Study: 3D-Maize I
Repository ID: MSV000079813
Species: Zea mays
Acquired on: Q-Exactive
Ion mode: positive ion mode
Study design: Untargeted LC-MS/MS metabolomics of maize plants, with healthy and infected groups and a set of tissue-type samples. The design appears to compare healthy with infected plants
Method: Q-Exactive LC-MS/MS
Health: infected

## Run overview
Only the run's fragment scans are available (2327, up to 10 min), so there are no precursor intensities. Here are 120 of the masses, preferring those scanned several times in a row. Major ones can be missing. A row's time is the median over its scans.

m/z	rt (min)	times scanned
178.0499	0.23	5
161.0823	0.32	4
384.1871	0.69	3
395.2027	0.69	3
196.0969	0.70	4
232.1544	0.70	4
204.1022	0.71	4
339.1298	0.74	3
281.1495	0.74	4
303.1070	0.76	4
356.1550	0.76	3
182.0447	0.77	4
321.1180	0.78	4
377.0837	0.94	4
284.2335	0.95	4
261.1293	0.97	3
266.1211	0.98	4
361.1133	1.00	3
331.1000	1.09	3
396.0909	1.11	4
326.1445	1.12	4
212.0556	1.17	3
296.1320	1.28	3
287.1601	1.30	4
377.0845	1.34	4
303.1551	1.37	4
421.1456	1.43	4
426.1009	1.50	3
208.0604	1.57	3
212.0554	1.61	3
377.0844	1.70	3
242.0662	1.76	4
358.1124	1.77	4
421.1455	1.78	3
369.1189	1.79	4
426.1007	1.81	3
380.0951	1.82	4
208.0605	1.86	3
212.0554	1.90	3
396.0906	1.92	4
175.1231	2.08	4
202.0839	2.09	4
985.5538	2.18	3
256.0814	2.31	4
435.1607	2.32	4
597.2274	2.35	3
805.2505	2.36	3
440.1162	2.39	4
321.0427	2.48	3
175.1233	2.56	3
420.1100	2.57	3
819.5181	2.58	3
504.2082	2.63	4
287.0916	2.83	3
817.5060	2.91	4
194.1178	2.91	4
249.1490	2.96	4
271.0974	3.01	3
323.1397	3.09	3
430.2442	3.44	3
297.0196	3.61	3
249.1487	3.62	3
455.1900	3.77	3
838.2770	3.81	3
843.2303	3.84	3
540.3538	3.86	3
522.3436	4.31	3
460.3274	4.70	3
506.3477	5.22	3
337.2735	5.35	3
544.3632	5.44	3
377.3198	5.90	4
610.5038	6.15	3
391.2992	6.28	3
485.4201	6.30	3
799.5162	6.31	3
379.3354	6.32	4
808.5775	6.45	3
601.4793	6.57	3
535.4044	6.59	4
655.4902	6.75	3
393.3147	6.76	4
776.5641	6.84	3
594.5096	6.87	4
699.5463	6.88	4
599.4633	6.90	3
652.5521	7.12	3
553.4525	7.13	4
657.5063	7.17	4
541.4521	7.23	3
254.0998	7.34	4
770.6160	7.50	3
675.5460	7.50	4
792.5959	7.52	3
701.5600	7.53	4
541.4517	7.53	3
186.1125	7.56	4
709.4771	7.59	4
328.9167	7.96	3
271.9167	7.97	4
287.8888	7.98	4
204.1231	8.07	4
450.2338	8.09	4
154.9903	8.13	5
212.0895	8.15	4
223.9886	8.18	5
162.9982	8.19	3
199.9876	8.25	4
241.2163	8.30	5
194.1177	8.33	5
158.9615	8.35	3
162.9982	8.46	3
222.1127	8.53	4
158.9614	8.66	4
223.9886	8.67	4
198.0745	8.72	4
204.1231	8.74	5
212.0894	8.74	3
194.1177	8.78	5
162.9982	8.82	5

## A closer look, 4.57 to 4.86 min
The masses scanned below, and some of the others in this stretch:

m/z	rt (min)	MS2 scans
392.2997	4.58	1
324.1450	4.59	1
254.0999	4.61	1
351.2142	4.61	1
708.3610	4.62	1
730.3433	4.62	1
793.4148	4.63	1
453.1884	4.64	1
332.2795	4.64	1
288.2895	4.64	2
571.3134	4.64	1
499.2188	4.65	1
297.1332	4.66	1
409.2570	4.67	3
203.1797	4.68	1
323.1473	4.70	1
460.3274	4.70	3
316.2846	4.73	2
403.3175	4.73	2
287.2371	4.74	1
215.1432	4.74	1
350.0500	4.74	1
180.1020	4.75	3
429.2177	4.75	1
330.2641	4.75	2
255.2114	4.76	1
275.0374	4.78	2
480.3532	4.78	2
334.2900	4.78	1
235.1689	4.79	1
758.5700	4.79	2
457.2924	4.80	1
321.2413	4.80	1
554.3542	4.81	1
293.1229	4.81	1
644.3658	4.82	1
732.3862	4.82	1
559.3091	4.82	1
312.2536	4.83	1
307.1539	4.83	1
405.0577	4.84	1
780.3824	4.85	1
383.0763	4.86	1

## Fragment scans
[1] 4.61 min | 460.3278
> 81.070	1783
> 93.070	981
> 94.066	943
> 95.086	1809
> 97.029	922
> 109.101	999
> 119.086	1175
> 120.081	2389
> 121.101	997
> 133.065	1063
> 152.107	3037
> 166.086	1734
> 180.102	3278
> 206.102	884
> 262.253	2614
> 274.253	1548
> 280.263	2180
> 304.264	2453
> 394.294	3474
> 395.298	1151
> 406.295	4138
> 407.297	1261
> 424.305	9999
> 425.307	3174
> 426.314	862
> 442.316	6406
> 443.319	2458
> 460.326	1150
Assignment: Composition C24H46NO7+; not identified further.

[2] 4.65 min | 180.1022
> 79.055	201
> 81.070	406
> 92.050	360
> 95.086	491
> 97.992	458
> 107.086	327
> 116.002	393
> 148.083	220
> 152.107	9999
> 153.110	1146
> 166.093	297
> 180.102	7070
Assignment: Losses from the precursor: CO to 152.107. [M+H]+ of C10H13NO2; best candidate, uncertain: fusaric acid, CCCCc1ccc(C(=O)O)nc1. Likely class: Pyridines and derivatives.
Structure candidates for C10H13NO2 [M+H]+, most likely first:
- fusaric acid, CCCCc1ccc(C(=O)O)nc1, p=55%
- something else, p=45%

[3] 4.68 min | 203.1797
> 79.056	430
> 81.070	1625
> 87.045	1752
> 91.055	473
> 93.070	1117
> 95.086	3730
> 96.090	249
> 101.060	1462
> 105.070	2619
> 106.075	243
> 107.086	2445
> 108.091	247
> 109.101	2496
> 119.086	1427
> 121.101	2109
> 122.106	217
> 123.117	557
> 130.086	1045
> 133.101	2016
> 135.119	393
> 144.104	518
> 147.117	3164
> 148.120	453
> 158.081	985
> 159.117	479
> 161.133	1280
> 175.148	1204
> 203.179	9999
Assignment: Composition C15H23+; not identified further.

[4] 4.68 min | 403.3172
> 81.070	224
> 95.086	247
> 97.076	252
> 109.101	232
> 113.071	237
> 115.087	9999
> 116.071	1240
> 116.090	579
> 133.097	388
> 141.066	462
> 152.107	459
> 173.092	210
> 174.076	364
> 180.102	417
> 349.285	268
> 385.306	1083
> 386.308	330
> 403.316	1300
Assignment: Ion C21H43N2O5+, likely [M+H]+ of C21H42N2O5; structure open. Likely class: Carboxylic acids and derivatives.
Structure candidates for C21H42N2O5 [M+H]+, most likely first:
- CCCCCCCCCCCCCC(O)C(O)C(=O)NC(CCCN)C(=O)O (in silico), p=13%
- NCCCC(NC(=O)CC(O)CCCCCCCCCCCCCO)C(=O)O (in silico), p=7%
- something else, p=80%

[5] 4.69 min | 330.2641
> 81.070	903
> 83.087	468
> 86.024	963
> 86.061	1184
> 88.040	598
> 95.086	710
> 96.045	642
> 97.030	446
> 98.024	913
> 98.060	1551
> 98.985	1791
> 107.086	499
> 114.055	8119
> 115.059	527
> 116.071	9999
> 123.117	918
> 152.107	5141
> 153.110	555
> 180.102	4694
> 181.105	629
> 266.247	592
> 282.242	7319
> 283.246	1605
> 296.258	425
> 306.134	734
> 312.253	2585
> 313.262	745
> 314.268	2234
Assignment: Ion C18H36NO4+, likely [M+H]+ of C18H35NO4; structure open.

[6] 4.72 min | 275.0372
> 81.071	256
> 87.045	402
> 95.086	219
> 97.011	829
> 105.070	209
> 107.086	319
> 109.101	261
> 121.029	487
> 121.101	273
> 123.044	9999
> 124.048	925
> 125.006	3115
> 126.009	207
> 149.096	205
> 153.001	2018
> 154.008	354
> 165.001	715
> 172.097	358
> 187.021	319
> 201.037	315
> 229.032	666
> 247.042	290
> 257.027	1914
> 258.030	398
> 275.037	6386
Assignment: Losses from the precursor: H2O to 257.027. Ion C14H11O4S+, likely [M+H]+ of C14H10O4S; structure open.
Structure candidates for C14H10O4S [M+H]+, most likely first:
- Ditropolonylsulfide, O=c1c(O)ccccc1Sc1ccccc(O)c1=O, p=7%
- 4-(4-formyl-2-hydroxyphenyl)sulfanyl-3-hydroxybenzaldehyde, O=Cc1ccc(Sc2ccc(C=O)cc2O)c(O)c1, p=3%
- something else, p=90%

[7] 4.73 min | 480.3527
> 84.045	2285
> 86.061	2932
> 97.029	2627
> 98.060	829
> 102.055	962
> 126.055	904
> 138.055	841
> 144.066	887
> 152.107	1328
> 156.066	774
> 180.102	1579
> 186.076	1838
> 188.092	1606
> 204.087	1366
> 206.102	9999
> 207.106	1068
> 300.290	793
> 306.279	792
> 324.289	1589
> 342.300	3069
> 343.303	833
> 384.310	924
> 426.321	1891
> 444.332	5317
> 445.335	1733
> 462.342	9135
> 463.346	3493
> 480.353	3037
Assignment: Composition C24H50NO8+; not identified further.

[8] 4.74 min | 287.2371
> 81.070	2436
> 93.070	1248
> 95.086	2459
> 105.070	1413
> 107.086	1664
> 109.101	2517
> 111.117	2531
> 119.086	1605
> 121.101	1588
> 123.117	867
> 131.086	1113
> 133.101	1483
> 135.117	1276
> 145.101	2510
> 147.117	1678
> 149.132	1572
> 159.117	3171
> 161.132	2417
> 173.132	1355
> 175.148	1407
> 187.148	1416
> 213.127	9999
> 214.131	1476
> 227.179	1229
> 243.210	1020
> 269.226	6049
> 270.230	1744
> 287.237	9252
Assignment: Composition C20H31O+; not identified further.
Structure candidates for C20H32O2 [M+H-H2O]+, most likely first:
- Agatholal, C=C1CCC2C(C)(C=O)CCCC2(C)C1CCC(C)=CCO, p=8%
- CC1(C)CCCC2(C=O)C1CCC13CC(CCC12)C(C)(O)C3, p=6%
- CC1(O)CC23CCC1CC2C1(C)CCCC(C)(C=O)C1CC3, p=4%
- something else, p=82%

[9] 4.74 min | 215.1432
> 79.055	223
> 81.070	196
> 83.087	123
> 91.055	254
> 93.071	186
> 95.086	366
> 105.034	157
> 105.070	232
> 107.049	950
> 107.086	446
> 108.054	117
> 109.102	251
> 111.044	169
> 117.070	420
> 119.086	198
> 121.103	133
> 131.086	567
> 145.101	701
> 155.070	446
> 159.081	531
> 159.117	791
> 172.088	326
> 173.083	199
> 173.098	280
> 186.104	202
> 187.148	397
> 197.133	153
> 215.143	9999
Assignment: Composition C15H19O+; not identified further.

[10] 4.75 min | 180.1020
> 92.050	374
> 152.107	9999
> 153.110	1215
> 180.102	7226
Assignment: Losses from the precursor: CO to 152.107. [M+H]+ of C10H13NO2; best candidate, uncertain: fusaric acid, CCCCc1ccc(C(=O)O)nc1. Likely class: Pyridines and derivatives.
Structure candidates for C10H13NO2 [M+H]+, most likely first:
- fusaric acid, CCCCc1ccc(C(=O)O)nc1, p=57%
- something else, p=43%

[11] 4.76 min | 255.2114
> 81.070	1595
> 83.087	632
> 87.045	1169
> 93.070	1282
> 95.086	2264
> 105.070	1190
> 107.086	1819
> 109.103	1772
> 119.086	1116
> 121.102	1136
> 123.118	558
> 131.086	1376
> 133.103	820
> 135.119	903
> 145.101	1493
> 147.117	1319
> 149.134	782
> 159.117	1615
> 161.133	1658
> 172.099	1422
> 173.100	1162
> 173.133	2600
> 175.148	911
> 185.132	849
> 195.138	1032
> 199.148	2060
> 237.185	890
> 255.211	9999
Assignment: Composition C19H27+; not identified further.

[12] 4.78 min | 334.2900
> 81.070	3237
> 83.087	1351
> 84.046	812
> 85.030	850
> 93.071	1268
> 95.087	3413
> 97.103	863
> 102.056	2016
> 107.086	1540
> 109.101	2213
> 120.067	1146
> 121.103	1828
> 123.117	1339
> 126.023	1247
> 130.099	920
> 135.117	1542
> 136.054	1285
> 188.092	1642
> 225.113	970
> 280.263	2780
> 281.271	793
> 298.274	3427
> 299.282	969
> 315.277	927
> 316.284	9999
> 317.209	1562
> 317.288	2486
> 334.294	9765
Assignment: Small ions: 123.117 C9H15+, 109.101 C8H13+, 107.086 C8H11+, 102.056 C4H8NO2+, 81.070 C6H9+.

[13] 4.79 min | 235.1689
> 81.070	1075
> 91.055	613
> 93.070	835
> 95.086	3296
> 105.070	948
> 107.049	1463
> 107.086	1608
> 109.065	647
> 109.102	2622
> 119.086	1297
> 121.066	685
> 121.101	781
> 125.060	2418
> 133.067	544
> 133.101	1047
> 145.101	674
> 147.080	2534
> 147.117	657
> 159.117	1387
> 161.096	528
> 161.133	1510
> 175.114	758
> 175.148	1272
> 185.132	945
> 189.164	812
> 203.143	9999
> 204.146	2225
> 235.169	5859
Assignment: Composition C15H23O2+; not identified further.

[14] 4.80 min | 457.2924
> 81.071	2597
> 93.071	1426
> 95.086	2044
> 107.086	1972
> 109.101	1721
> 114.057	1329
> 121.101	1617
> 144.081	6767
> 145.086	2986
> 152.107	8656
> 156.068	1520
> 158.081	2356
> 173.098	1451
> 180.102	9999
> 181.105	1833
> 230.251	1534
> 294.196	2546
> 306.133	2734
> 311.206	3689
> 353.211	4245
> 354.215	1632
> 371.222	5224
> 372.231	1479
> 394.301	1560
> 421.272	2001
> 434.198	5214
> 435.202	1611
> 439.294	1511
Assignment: Losses from the precursor: 2 H2O to 421.272. Small ions: 158.081 C7H12NO3+, 144.081 C10H10N+, 109.101 C8H13+, 107.086 C8H11+, 95.086 C7H11+.

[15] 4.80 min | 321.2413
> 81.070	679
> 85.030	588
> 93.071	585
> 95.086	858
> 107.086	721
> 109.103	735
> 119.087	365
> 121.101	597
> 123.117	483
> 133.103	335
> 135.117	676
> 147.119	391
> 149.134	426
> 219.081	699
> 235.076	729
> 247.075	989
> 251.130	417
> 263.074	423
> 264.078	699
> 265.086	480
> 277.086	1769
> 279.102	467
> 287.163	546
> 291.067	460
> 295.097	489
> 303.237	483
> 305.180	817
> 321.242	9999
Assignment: Tentative composition C18H34NaO3+. This ion alone may not settle the call.

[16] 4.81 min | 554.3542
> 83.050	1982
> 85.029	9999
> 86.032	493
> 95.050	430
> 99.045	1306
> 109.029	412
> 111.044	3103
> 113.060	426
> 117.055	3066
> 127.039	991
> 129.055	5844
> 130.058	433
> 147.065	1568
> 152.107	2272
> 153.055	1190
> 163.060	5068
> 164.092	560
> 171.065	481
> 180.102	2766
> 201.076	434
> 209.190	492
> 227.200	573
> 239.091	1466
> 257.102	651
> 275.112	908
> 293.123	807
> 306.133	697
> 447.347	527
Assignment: Composition C26H52NO11+; not identified further.

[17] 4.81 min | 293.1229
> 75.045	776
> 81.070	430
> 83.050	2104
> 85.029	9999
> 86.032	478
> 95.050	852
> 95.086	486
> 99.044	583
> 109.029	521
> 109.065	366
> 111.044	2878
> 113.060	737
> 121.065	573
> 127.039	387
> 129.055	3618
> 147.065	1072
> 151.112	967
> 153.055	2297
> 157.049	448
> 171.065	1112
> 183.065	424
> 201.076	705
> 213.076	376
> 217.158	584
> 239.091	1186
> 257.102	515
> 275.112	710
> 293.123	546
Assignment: Composition C12H21O8+; not identified further.

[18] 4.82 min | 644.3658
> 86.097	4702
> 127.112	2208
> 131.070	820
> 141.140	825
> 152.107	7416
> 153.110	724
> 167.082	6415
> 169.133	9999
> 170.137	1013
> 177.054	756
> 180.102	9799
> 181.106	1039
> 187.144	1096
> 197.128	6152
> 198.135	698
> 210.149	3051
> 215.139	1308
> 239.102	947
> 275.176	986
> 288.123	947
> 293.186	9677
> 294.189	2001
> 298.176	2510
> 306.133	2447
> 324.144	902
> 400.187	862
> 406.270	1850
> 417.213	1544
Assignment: Small ions: 131.070 C6H11O3+, 127.112 C8H15O+, 86.097 C5H12N+. Often a marker: 86.097 (leucine or isoleucine immonium); isomers are possible.

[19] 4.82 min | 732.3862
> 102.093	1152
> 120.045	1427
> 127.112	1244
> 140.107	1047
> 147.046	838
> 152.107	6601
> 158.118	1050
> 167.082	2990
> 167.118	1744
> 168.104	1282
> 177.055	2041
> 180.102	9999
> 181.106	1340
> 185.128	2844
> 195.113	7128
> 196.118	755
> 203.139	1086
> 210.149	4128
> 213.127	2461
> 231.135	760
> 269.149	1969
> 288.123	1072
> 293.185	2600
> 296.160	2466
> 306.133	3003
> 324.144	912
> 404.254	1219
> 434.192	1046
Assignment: Small ions: 158.118 C8H16NO2+, 140.107 C8H14NO+, 127.112 C8H15O+.

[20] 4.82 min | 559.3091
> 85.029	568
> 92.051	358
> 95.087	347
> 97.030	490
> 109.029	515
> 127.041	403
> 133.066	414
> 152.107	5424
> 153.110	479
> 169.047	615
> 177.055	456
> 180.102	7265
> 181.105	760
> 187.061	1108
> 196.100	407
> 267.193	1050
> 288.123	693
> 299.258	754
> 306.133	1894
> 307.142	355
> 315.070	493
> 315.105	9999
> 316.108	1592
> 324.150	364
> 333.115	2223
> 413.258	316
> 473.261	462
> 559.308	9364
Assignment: Composition C26H48NaO11+; not identified further. This ion alone may not settle the call.

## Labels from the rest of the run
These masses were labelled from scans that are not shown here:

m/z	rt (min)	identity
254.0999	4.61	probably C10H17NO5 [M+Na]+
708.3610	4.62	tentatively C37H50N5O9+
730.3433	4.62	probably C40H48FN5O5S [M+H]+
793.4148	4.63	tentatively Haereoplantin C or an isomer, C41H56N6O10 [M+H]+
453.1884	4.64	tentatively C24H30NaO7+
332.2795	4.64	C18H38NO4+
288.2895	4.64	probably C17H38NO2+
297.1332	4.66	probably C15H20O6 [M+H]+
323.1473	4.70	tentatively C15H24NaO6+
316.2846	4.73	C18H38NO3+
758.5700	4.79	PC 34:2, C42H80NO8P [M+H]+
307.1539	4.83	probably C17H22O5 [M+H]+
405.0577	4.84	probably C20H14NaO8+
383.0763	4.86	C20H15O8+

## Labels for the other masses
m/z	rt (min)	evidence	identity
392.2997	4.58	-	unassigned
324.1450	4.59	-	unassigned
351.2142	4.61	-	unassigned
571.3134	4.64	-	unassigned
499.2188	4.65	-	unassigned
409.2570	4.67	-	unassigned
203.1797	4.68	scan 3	C15H23+
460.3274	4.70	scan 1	C24H46NO7+
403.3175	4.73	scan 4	probably C21H42N2O5 [M+H]+
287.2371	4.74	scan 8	C20H31O+
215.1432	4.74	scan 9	C15H19O+
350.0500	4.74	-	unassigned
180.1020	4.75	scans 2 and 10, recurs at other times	tentatively fusaric acid, C10H13NO2 [M+H]+ (perhaps background, or a peak's tail)
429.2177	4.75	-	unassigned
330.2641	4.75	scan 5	probably C18H35NO4 [M+H]+
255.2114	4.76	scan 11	C19H27+
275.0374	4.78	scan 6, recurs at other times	probably C14H10O4S [M+H]+ (perhaps background, or a peak's tail)
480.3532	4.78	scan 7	C24H50NO8+
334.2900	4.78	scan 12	unassigned
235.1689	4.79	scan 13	C15H23O2+
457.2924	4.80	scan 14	unassigned
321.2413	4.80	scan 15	tentatively C18H34NaO3+
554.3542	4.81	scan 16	C26H52NO11+
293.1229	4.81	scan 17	C12H21O8+
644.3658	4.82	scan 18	unassigned
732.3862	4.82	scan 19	unassigned
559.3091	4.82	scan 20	probably C26H48NaO11+
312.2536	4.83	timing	probably [M+H-H2O]+ of the molecule that gives 330.2641 (C18H35NO4)
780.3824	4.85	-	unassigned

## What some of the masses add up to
- At 4.75 min, 2 masses probably come from one molecule, C18H35NO4: 330.2641 [M+H]+ and 312.2536 [M+H-H2O]+.